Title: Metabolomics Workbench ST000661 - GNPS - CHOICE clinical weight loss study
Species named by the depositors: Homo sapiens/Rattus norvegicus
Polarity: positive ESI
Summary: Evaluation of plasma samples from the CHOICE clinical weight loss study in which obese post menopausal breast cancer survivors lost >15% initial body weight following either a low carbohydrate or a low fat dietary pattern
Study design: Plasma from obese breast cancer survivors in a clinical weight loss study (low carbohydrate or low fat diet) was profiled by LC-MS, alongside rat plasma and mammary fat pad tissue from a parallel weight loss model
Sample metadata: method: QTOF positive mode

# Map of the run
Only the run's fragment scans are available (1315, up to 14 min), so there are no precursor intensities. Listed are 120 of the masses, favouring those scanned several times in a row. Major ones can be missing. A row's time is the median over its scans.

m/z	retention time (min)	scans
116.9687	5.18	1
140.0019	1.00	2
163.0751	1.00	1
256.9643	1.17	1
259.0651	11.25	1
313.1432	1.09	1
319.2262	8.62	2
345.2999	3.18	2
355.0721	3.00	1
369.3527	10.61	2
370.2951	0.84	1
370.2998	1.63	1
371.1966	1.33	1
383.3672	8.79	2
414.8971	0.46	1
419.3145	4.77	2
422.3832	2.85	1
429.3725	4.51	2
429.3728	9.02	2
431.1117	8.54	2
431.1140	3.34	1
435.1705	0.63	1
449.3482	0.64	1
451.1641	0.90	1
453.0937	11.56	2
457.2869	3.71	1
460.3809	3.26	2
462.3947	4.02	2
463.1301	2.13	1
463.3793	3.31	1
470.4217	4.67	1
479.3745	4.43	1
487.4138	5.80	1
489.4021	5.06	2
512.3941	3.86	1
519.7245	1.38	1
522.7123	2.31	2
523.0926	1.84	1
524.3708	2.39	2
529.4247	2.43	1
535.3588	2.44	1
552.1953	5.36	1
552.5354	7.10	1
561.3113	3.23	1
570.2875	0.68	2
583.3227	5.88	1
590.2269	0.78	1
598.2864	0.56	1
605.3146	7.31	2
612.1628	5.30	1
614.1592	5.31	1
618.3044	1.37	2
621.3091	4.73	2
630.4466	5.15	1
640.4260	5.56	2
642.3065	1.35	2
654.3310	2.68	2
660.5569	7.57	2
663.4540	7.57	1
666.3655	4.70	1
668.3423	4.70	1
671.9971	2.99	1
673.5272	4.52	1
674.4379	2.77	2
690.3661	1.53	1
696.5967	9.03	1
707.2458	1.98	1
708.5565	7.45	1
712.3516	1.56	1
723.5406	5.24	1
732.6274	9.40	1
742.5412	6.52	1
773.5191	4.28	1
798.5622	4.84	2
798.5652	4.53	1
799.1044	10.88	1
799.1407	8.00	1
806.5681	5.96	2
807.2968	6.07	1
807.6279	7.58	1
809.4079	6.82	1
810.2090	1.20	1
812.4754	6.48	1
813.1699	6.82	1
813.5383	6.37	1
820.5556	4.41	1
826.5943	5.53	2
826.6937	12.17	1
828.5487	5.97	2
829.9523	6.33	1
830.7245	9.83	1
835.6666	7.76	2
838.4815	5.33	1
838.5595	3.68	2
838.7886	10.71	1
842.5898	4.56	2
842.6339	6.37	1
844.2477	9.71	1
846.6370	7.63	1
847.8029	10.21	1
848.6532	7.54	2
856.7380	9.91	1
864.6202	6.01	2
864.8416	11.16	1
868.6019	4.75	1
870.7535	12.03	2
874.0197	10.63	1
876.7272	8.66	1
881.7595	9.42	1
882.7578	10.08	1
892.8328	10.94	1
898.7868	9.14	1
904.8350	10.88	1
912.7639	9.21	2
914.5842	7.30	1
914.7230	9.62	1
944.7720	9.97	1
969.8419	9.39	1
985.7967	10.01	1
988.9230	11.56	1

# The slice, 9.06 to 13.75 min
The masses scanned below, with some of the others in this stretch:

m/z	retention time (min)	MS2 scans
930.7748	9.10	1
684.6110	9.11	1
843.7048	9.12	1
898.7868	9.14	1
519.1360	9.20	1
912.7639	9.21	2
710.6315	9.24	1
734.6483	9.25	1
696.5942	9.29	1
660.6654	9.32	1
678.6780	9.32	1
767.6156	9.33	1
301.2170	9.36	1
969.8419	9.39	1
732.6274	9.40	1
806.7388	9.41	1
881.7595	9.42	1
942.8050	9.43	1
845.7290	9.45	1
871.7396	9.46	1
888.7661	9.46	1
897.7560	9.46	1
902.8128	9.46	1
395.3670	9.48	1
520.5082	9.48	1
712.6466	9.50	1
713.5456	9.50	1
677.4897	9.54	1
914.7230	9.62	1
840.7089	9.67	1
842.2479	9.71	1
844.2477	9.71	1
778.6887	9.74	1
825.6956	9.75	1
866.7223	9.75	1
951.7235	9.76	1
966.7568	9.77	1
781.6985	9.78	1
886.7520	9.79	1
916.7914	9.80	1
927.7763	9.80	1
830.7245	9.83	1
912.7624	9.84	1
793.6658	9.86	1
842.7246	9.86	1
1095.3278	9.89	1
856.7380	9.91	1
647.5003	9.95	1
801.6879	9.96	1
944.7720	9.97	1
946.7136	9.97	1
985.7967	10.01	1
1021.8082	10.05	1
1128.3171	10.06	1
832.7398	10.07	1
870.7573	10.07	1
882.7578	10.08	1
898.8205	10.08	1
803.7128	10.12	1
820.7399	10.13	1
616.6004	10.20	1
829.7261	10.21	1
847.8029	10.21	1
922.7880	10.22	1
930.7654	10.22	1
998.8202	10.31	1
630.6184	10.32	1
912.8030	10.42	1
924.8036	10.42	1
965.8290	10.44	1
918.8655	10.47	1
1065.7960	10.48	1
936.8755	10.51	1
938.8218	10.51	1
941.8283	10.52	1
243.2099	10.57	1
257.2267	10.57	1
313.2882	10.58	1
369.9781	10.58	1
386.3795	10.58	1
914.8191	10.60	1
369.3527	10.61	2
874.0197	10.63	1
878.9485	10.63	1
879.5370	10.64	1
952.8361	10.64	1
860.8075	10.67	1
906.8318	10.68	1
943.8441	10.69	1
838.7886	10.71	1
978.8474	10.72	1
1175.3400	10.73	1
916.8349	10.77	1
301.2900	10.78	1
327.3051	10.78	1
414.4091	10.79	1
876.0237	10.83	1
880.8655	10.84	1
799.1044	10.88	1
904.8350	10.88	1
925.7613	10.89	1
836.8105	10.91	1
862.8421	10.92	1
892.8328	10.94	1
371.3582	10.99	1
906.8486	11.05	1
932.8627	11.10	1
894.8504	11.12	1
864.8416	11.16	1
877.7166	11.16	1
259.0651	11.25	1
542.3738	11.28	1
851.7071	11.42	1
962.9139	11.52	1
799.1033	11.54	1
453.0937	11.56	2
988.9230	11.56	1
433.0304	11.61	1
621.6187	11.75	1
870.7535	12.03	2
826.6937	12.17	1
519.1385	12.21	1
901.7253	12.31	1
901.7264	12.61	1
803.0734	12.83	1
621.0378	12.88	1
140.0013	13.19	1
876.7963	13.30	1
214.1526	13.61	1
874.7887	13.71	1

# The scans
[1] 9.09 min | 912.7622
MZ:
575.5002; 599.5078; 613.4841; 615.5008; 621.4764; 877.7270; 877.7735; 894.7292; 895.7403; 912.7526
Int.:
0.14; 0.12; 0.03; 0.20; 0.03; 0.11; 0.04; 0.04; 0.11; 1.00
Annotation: Mass differences fit H2O + NH3 to 877.7270. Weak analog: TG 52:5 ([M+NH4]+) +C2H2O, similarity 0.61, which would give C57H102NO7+.

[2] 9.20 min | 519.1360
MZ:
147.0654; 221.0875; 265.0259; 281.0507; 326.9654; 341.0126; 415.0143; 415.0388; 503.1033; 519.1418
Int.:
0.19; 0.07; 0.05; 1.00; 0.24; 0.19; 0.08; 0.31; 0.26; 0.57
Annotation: Likely siloxane background ion.

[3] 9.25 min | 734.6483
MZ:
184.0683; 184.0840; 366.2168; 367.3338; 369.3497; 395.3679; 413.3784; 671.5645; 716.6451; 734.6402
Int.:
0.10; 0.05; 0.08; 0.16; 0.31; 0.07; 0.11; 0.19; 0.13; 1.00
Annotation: Likely formula C49H80O3 ([M+NH4]+, ion C49H84NO3+). Likely class: Steroids and steroid derivatives.
Peaks:
m/z 734.6402 precursor
m/z 413.3784 C29H49O+
m/z 395.3679 C29H47+
m/z 369.3497 C27H45+
m/z 367.3338 C27H43+
m/z 366.2168 C24H30O3+•
Structure candidates for C49H80O3 [M+NH4]+, most likely first:
CCCCCc1oc(C=CCCCCCCCCC(=O)OC2CCC3(C)C(=CCC4C3CCC3(C)C(C(C)CCCC(C)C)CCC43)C2)c(C)c1C (41%)
not listed (59%)

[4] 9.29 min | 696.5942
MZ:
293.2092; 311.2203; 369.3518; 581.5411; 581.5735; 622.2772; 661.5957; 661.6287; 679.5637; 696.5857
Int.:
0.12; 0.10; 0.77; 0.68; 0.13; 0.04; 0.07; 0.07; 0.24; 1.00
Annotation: Mass differences fit NH3 to 679.5637. Candidate ion formulas, none certain: C45H78NO4+ 0.57. Assuming C45H78NO4+: fragment formulas: 679.5637 C45H75O4+, 369.3518 C27H45+, 311.2203 C18H31O4+, 293.2092 C18H29O3+.

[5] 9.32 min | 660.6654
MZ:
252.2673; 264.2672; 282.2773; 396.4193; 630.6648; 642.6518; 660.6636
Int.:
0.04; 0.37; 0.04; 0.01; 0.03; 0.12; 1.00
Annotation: The ion is C44H86NO2+. Likely class: Sphingolipids.
Peaks:
m/z 660.6636 precursor
m/z 642.6518 C44H84NO+
m/z 396.4193 C26H54NO+
m/z 282.2773 C18H36NO+
m/z 264.2672 C18H34N+
m/z 252.2673 C17H34N+

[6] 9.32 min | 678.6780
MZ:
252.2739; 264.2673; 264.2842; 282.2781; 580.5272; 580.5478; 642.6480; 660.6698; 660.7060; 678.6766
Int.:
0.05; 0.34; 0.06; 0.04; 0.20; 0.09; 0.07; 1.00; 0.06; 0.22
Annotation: Level 3: Cer 18:1;O2/26:0 | C44H87NO3 | [M+H]+.
Peaks:
m/z 678.6766 precursor
m/z 660.6698 C44H86NO2+
m/z 282.2781 C18H36NO+
m/z 264.2673 C18H34N+

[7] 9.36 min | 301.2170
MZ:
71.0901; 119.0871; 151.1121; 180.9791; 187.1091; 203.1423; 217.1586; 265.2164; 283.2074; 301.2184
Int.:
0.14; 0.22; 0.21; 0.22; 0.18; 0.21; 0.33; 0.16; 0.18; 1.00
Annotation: The ion is C20H29O2+.

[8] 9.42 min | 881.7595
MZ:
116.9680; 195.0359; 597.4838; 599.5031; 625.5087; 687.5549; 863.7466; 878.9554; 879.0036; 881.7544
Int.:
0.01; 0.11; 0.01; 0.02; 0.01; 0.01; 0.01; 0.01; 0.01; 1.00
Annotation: Best ion formula, uncertain: C57H101O6+.

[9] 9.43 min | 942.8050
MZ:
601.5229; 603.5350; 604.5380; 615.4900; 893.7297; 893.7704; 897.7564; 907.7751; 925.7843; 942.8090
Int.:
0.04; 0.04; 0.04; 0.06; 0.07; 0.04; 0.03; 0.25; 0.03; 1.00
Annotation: Best ion formula, uncertain: C59H106NO7+. The selected precursor is its M+2 isotope peak.

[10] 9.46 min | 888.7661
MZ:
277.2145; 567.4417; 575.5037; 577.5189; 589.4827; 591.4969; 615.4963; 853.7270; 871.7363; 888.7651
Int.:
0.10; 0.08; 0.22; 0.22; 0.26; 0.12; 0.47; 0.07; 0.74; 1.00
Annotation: Likely formula C55H98O7 ([M+NH4]+, ion C55H102NO7+). Likely class: Glycerolipids.
Peaks:
m/z 888.7651 precursor
m/z 871.7363 C55H99O7+
m/z 853.7270 C55H97O6+
m/z 615.4963 C39H67O5+
m/z 591.4969 C37H67O5+
m/z 589.4827 C37H65O5+
m/z 577.5189 C37H69O4+
m/z 575.5037 C37H67O4+
m/z 277.2145 C18H29O2+

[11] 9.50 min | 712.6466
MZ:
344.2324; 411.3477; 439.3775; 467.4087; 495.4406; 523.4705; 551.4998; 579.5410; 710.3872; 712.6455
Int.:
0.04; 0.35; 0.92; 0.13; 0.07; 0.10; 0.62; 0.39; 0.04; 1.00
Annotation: The ion is C43H86NO6+. Likely class: Glycerolipids.
Peaks:
m/z 712.6455 precursor
m/z 579.5410 C40H69NO+•
m/z 551.4998 C35H67O4+
m/z 523.4705 C33H63O4+
m/z 495.4406 C31H59O4+
m/z 467.4087 C29H55O4+
m/z 439.3775 C27H51O4+
m/z 411.3477 C25H47O4+

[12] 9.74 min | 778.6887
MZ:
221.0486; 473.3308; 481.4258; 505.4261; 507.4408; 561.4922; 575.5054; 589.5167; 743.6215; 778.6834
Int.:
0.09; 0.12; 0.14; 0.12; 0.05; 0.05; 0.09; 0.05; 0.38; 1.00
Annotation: Precursor ion composition C48H92NO6+; no structure assigned.
Peaks:
m/z 778.6834 precursor
m/z 589.5167 C38H69O4+
m/z 575.5054 C37H67O4+
m/z 561.4922 C36H65O4+
m/z 507.4408 C32H59O4+
m/z 505.4261 C32H57O4+
m/z 481.4258 C30H57O4+

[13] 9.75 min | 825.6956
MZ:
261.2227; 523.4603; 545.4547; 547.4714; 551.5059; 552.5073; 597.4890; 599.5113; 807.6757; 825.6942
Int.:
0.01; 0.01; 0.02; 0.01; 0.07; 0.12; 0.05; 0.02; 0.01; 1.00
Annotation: Best ion formula, uncertain: C53H93O6+.
Peaks:
m/z 825.6942 precursor
m/z 597.4890 C39H65O4+
m/z 551.5059 C35H67O4+
m/z 547.4714 C35H63O4+
m/z 545.4547 C35H61O4+
m/z 261.2227 C18H29O+

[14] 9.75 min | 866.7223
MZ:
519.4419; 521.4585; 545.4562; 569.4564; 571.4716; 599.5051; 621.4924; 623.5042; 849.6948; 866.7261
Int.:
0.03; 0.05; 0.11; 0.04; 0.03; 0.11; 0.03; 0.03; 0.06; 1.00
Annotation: The ion is C55H96NO6+. Likely class: Glycerolipids.
Peaks:
m/z 866.7261 precursor
m/z 849.6948 C55H93O6+
m/z 623.5042 C41H67O4+
m/z 621.4924 C41H65O4+
m/z 599.5051 C39H67O4+
m/z 571.4716 C37H63O4+
m/z 569.4564 C37H61O4+
m/z 545.4562 C35H61O4+
m/z 521.4585 C33H61O4+
m/z 519.4419 C33H59O4+

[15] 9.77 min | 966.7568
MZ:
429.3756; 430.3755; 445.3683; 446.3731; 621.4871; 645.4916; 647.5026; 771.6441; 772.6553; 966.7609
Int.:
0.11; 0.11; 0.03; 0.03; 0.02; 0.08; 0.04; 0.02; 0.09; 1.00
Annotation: Best ion formula, uncertain: C63H100NO6+.
Peaks:
m/z 966.7609 precursor
m/z 772.6553 C52H86NO3+
m/z 647.5026 C43H67O4+
m/z 621.4871 C41H65O4+
m/z 446.3731 C29H50O3+•
m/z 445.3683 C29H49O3+
m/z 429.3756 C29H49O2+

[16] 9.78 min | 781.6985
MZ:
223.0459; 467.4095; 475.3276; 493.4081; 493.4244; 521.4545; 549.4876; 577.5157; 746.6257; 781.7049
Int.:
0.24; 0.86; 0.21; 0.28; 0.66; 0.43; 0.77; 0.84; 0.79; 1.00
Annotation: Unknown.

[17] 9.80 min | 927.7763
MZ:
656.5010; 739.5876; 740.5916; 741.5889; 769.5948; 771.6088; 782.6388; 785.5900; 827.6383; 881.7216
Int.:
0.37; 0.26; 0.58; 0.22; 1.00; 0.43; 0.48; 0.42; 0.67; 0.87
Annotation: The ion is C57H103N2O7+. This ion alone may not settle the call.
Peaks:
m/z 881.7216 C56H97O7+
m/z 782.6388 C50H86O6+•
m/z 771.6088 C48H83O7+
m/z 769.5948 C48H81O7+
m/z 741.5889 C46H79NO6+•
m/z 740.5916 C47H80O6+•
m/z 739.5876 C47H79O6+
m/z 656.5010 C41H68O6+•

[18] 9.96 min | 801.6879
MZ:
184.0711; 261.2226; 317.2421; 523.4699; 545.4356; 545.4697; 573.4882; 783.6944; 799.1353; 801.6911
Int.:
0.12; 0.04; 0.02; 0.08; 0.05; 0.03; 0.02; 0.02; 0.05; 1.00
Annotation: Best ion formula, uncertain: C46H94N2O6P+.

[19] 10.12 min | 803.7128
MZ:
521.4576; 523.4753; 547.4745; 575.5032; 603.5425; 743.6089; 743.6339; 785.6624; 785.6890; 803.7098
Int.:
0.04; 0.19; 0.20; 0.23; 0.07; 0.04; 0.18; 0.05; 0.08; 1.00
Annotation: Best ion formula, uncertain: C51H95O6+.
Peaks:
m/z 803.7098 precursor
m/z 575.5032 C37H67O4+
m/z 547.4745 C35H63O4+
m/z 523.4753 C33H63O4+
m/z 521.4576 C33H61O4+

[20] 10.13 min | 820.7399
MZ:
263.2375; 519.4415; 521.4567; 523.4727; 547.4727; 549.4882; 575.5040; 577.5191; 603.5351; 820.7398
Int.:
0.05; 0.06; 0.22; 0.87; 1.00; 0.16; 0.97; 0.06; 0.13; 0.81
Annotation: triacylglycerol; TG 48:2; C51H94O6; [M+NH4]+.
Peaks:
m/z 820.7398 precursor
m/z 603.5351 C39H71O4+
m/z 577.5191 C37H69O4+
m/z 575.5040 C37H67O4+
m/z 549.4882 C35H65O4+
m/z 547.4727 C35H63O4+
m/z 523.4727 C33H63O4+
m/z 521.4567 C33H61O4+
m/z 519.4415 C33H59O4+
m/z 263.2375 C18H31O+

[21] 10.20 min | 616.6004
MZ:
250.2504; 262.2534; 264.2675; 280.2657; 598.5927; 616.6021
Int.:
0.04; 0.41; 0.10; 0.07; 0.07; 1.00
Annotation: Likely formula C41H79NO3 ([M+H-H2O]+, ion C41H78NO2+). Likely class: Fatty Acyls.
Peaks:
m/z 616.6021 precursor
m/z 598.5927 C41H76NO+
m/z 280.2657 C18H34NO+
m/z 264.2675 C18H34N+
m/z 262.2534 C18H32N+

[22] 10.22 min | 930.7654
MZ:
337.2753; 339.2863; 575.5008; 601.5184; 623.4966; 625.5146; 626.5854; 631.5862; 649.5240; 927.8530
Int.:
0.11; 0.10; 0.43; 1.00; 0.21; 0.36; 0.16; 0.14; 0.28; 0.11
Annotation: Best ion formula, uncertain: C59H102NaO6+.

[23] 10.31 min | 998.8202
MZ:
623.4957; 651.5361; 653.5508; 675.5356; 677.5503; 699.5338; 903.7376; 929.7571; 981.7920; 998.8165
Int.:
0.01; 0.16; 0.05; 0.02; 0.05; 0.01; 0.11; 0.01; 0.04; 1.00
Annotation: Level 3: TG 62:11 | C65H104O6 | [M+NH4]+.
Peaks:
m/z 998.8165 precursor
m/z 981.7920 C65H105O6+
m/z 929.7571 C61H101O6+
m/z 903.7376 C59H99O6+
m/z 699.5338 C47H71O4+
m/z 677.5503 C45H73O4+
m/z 675.5356 C45H71O4+
m/z 653.5508 C43H73O4+
m/z 651.5361 C43H71O4+

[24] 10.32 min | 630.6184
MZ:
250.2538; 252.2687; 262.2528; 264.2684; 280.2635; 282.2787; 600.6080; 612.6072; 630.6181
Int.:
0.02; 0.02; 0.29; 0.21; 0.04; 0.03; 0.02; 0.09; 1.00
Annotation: ceramide; Cer 42:2;O2; C42H81NO3; [M+H-H2O]+.
Peaks:
m/z 612.6072 C42H78NO+
m/z 600.6080 C41H78NO+
m/z 282.2787 C18H36NO+
m/z 280.2635 C18H34NO+
m/z 264.2684 C18H34N+
m/z 262.2528 C18H32N+
m/z 252.2687 C17H34N+
m/z 250.2538 C17H32N+

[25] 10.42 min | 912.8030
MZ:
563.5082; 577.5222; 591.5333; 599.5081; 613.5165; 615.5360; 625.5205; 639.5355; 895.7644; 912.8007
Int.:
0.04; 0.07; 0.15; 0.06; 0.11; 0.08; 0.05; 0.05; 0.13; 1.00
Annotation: The ion is C58H106NO6+. Likely class: Glycerolipids.
Peaks:
m/z 912.8007 precursor
m/z 639.5355 C42H71O4+
m/z 625.5205 C41H69O4+
m/z 615.5360 C40H71O4+
m/z 613.5165 C40H69O4+
m/z 599.5081 C39H67O4+
m/z 591.5333 C38H71O4+
m/z 563.5082 C39H65NO+•

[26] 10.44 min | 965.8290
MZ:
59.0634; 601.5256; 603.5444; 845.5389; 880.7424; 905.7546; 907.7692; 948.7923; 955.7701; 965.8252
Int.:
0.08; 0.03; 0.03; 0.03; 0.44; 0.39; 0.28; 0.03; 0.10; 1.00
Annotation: The ion is C61H109N2O6+. This ion alone may not settle the call.
Peaks:
m/z 965.8252 precursor
m/z 907.7692 C59H103O6+
m/z 905.7546 C59H101O6+
m/z 880.7424 C56H98NO6+
m/z 603.5444 C38H71N2O3+

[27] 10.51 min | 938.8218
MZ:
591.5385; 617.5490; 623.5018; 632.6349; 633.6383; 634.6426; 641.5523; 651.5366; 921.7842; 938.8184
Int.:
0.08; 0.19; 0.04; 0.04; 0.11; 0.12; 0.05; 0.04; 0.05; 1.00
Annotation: The ion is C60H108NO6+. Likely class: Glycerolipids.
Peaks:
m/z 938.8184 precursor
m/z 921.7842 C60H105O6+
m/z 651.5366 C43H71O4+
m/z 641.5523 C42H73O4+
m/z 634.6426 C46H82+•
m/z 633.6383 C46H81+
m/z 632.6349 C42H82NO2+
m/z 623.5018 C41H67O4+
m/z 617.5490 C40H73O4+

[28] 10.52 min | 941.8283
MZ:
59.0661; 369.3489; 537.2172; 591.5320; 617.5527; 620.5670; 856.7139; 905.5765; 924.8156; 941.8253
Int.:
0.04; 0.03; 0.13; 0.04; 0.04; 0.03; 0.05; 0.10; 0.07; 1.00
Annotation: Best ion formula, uncertain: C59H109N2O6+. This ion alone may not settle the call.

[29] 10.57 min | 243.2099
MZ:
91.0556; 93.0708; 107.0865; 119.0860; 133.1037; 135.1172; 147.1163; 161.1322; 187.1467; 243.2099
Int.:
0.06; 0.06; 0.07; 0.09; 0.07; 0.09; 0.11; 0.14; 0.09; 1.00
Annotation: The ion is C18H27+.
Peaks:
m/z 243.2099 precursor
m/z 161.1322 C12H17+
m/z 147.1163 C11H15+
m/z 135.1172 C10H15+
m/z 119.0860 C9H11+
m/z 107.0865 C8H11+
m/z 93.0708 C7H9+

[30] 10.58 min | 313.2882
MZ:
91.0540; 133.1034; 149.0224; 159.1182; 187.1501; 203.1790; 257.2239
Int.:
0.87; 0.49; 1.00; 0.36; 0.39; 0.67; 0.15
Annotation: Mass differences fit C4H8 to 257.2239. By mass alone: 91.0540 C7H7+. Often a marker: 91.0540 (benzyl or tropylium); isomers are possible.

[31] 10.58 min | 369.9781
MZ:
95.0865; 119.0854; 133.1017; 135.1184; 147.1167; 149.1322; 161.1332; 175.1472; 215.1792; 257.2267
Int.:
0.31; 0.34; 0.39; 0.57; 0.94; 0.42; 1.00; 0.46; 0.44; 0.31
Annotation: By mass alone: 161.1332 C12H17+, 149.1322 C11H17+, 147.1167 C11H15+, 133.1017 C10H13+, 119.0854 C9H11+, 95.0865 C7H11+.

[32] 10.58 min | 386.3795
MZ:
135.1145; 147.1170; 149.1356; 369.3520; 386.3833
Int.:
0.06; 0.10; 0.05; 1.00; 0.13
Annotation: Best ion formula, uncertain: C27H48N+. This ion alone may not settle the call.
Peaks:
m/z 369.3520 C27H45+
m/z 147.1170 C11H15+

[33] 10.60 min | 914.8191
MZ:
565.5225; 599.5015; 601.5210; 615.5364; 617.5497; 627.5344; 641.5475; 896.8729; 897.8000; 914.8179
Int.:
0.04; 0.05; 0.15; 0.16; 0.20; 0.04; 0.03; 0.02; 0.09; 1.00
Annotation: The ion is C58H108NO6+. Likely class: Glycerolipids.
Peaks:
m/z 914.8179 precursor
m/z 641.5475 C42H73O4+
m/z 627.5344 C41H71O4+
m/z 617.5497 C40H73O4+
m/z 615.5364 C40H71O4+
m/z 601.5210 C39H69O4+
m/z 599.5015 C39H67O4+

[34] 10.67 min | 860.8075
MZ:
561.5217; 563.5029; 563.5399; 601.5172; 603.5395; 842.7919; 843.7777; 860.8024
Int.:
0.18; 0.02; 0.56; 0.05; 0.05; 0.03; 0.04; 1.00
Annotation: Best ion formula, uncertain: C55H106NO5+. A better scan would help confirm this.
Peaks:
m/z 860.8024 precursor
m/z 843.7777 C55H103O5+
m/z 842.7919 C55H104NO4+
m/z 603.5395 C39H71O4+
m/z 563.5399 C37H71O3+
m/z 563.5029 C36H67O4+
m/z 561.5217 C37H69O3+
Structure candidates for C55H102O5 [M+NH4]+, most likely first:
3,4,5-trihexadecoxybenzoic acid, CCCCCCCCCCCCCCCCOc1cc(C(=O)O)cc(OCCCCCCCCCCCCCCCC)c1OCCCCCCCCCCCCCCCC (16%)
not listed (84%)

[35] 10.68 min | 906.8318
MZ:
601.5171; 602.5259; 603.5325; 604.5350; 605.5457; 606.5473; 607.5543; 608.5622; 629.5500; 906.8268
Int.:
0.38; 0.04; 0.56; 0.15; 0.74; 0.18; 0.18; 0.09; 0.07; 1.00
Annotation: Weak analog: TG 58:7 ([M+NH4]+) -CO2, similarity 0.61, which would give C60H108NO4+.

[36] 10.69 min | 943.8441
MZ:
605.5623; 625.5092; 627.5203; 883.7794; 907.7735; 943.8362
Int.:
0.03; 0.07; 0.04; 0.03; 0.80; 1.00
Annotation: Best ion formula, uncertain: C59H111N2O6+. This ion alone may not settle the call.

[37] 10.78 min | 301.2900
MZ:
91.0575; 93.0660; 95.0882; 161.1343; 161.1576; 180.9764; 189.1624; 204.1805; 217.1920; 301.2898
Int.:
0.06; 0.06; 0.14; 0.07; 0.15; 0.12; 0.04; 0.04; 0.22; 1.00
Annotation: Best ion formula, uncertain: C22H37+. A better scan would help confirm this.

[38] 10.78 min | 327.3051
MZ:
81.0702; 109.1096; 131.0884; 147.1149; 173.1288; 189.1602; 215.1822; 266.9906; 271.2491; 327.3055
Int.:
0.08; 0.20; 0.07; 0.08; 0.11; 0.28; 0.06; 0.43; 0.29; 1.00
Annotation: By mass alone: 81.0702 C6H9+.

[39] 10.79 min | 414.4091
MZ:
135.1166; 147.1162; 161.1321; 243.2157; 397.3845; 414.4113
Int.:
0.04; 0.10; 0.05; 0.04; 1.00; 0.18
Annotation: The ion is C29H52N+.
Peaks:
m/z 414.4113 precursor
m/z 397.3845 C29H49+
m/z 161.1321 C12H17+
m/z 147.1162 C11H15+
m/z 135.1166 C10H15+

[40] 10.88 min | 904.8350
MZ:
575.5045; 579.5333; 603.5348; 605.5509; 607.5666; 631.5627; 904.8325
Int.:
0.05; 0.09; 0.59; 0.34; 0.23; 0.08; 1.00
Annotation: triacylglycerol; TG 54:2; C57H106O6; [M+NH4]+.
Peaks:
m/z 904.8325 precursor
m/z 631.5627 C41H75O4+
m/z 607.5666 C39H75O4+
m/z 605.5509 C39H73O4+
m/z 603.5348 C39H71O4+
m/z 579.5333 C37H71O4+
m/z 575.5045 C37H67O4+

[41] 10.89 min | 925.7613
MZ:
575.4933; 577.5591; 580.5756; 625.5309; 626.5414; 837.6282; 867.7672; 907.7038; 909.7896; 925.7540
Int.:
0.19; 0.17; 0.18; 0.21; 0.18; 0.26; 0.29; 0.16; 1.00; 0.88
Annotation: Appears at about the same time as scan 40, and together they fit one molecule, C57H106O6, as [M+NH4]+ there and [M+K]+ here. So this ion is probably C57H106KO6+.

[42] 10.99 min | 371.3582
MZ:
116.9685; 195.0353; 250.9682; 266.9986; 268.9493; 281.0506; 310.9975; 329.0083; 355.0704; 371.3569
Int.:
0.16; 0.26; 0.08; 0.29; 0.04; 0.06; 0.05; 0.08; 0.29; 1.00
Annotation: No annotation.

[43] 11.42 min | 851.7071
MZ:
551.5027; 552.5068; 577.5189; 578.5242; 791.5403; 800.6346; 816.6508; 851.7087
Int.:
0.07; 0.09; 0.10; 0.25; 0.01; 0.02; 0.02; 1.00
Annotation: Best ion formula, uncertain: C53H96NaO6+.

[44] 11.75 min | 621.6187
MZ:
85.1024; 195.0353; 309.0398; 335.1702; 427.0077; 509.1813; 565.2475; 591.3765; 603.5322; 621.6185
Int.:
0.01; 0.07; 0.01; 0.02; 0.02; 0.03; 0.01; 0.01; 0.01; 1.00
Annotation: By mass alone: 85.1024 C6H13+.

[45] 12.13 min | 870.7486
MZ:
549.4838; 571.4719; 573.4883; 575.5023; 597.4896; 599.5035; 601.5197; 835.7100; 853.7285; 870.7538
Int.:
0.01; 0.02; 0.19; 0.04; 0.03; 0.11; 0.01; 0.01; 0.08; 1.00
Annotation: Likely formula C55H96O6 ([M+NH4]+, ion C55H100NO6+). Likely class: Glycerolipids.
Peaks:
m/z 870.7538 precursor
m/z 853.7285 C55H97O6+
m/z 601.5197 C39H69O4+
m/z 599.5035 C39H67O4+
m/z 597.4896 C39H65O4+
m/z 575.5023 C37H67O4+
m/z 573.4883 C37H65O4+
m/z 571.4719 C37H63O4+
m/z 549.4838 C35H65O4+

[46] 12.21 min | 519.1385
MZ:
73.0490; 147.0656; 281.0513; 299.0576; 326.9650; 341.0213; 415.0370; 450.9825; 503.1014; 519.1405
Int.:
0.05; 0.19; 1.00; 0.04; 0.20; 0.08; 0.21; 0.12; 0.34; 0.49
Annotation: Likely siloxane background ion.

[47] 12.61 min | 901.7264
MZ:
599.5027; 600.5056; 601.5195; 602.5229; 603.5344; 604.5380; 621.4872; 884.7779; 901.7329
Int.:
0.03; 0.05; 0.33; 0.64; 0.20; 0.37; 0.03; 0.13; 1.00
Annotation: Best ion formula, uncertain: C57H98NaO6+. The call may need more than this one scan.

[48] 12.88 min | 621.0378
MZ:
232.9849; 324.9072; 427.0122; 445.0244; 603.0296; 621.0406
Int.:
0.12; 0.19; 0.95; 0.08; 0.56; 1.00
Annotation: Formula only (level 4): ion C16H19FN4O19P+; adduct uncertain.
Peaks:
m/z 621.0406 precursor
m/z 603.0296 C16H17FN4O18P+

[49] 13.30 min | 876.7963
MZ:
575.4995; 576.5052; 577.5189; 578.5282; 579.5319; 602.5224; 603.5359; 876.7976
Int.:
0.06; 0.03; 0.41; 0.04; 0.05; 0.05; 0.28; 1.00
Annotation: Likely formula C55H102O6 ([M+NH4]+, ion C55H106NO6+). Likely class: Glycerolipids.
Peaks:
m/z 876.7976 precursor
m/z 603.5359 C39H71O4+
m/z 602.5224 C39H70O4+•
m/z 579.5319 C37H71O4+
m/z 577.5189 C37H69O4+
m/z 575.4995 C37H67O4+

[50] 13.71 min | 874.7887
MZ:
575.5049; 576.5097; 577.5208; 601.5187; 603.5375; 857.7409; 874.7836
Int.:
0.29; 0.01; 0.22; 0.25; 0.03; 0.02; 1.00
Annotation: Level 3: TG 52:3 | C55H100O6 | [M+NH4]+. Only the total of carbons and double bonds is known.
Peaks:
m/z 874.7836 precursor
m/z 603.5375 C39H71O4+
m/z 601.5187 C39H69O4+
m/z 577.5208 C37H69O4+
m/z 575.5049 C37H67O4+

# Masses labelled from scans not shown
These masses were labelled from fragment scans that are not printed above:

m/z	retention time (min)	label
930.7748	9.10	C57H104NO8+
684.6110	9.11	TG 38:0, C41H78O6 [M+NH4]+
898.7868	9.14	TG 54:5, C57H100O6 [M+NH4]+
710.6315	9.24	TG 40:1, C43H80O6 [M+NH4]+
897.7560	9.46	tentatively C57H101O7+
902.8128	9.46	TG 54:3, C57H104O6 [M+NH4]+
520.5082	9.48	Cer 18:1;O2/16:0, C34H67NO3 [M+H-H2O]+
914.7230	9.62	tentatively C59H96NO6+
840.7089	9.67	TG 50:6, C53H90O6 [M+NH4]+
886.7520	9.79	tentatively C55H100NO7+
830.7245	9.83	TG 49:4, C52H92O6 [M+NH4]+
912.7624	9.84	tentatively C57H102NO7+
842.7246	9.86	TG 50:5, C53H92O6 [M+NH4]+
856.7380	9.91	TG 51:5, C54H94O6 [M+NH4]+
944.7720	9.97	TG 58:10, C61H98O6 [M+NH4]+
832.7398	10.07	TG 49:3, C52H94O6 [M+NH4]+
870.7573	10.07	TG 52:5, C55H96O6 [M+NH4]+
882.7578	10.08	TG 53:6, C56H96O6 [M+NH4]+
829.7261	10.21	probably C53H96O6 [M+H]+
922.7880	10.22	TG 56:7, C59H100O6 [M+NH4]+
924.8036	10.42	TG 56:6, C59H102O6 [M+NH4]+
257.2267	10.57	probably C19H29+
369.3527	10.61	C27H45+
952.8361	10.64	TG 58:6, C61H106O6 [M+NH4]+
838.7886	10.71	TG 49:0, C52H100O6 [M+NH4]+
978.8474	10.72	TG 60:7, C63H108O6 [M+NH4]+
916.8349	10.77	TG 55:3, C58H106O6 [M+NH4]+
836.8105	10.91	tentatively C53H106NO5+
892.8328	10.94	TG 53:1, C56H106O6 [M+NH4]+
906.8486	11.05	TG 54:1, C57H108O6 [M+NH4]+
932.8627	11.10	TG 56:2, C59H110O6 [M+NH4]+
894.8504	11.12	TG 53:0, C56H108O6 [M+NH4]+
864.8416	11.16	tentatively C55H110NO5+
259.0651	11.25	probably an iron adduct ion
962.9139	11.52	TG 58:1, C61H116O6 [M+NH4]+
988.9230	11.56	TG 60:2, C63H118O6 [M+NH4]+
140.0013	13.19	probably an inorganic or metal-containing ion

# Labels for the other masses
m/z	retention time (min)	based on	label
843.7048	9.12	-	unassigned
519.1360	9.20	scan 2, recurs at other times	probably a siloxane background ion (perhaps background, or a peak's tail)
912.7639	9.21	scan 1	unassigned
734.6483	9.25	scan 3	probably C49H80O3 [M+NH4]+
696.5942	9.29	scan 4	unassigned
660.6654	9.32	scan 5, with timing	probably [M+H-H2O]+ of the molecule that gives 678.6780 (Cer 18:1;O2/26:0)
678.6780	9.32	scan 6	Cer 18:1;O2/26:0, C44H87NO3 [M+H]+
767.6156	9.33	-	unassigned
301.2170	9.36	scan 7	probably C20H29O2+
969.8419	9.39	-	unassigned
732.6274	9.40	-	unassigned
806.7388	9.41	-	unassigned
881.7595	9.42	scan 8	tentatively C57H101O6+
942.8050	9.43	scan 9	perhaps an isotope peak of C59H106NO7+
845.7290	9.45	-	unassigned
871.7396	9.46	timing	probably [M+H]+ of the molecule that gives 888.7661 (C55H98O7)
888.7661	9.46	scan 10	probably C55H98O7 [M+NH4]+
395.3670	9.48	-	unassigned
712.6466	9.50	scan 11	C43H86NO6+
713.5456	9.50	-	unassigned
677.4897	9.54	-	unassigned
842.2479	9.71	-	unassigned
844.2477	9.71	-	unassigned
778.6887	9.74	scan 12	C48H92NO6+
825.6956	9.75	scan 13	tentatively C53H93O6+
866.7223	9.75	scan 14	C55H96NO6+
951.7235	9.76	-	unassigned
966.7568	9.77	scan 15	tentatively C63H100NO6+
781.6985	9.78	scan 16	unassigned
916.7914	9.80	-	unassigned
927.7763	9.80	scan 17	probably C57H103N2O7+
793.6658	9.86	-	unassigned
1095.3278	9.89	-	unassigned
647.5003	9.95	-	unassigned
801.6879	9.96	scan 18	tentatively C46H94N2O6P+
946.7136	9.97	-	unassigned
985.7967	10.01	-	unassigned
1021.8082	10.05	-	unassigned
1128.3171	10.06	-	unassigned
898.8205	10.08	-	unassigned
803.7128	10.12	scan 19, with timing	probably [M+H]+ of the molecule that gives 820.7399 (TG 48:2)
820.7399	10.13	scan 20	TG 48:2, C51H94O6 [M+NH4]+
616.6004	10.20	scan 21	probably C41H79NO3 [M+H-H2O]+
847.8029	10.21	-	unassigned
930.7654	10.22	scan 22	perhaps an isotope peak of C59H102NaO6+
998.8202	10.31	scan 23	TG 62:11, C65H104O6 [M+NH4]+
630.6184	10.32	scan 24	Cer 42:2;O2, C42H81NO3 [M+H-H2O]+
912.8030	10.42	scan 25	C58H106NO6+
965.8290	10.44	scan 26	probably C61H109N2O6+
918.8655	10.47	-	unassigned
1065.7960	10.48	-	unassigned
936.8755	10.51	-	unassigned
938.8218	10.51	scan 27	C60H108NO6+
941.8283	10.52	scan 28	tentatively C59H109N2O6+
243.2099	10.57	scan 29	C18H27+
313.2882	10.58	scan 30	unassigned
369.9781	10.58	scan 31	unassigned
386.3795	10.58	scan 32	tentatively C27H48N+
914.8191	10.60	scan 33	C58H108NO6+
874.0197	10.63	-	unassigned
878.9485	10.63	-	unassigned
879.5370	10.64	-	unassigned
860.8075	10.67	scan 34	tentatively C55H106NO5+
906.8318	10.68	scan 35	unassigned
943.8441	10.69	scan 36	tentatively C59H111N2O6+
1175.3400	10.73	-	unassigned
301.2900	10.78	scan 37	tentatively C22H37+
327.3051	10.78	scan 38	unassigned
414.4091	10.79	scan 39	C29H52N+
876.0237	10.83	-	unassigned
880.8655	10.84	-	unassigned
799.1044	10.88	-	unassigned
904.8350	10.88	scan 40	TG 54:2, C57H106O6 [M+NH4]+
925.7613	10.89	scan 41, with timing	probably [M+K]+ of the molecule that gives 904.8350 (TG 54:2)
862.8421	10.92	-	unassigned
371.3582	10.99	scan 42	unassigned
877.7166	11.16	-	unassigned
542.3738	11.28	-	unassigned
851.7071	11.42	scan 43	tentatively C53H96NaO6+
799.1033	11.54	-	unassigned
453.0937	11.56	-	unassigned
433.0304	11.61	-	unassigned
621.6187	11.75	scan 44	unassigned
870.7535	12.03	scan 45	probably C55H96O6 [M+NH4]+
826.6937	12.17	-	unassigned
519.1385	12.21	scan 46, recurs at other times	probably a siloxane background ion (perhaps background, or a peak's tail)
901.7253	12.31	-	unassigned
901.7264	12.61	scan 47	tentatively C57H98NaO6+
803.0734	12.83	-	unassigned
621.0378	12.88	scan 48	C16H19FN4O19P+
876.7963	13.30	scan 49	probably C55H102O6 [M+NH4]+
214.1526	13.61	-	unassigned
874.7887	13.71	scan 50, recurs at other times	TG 52:3, C55H100O6 [M+NH4]+ (perhaps background, or a peak's tail)

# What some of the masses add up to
- At 9.32 min, 2 masses probably come from one molecule, Cer 18:1;O2/26:0 (C44H87NO3): 678.6780 [M+H]+ and 660.6654 [M+H-H2O]+.
- At 9.46 min, 2 masses probably come from one molecule, C55H98O7: 888.7661 [M+NH4]+ and 871.7396 [M+H]+.
- At 10.13 min, 2 masses probably come from one molecule, TG 48:2 (C51H94O6): 820.7399 [M+NH4]+ and 803.7128 [M+H]+.
- At 10.88 min, 2 masses probably come from one molecule, TG 54:2 (C57H106O6): 904.8350 [M+NH4]+ and 925.7613 [M+K]+.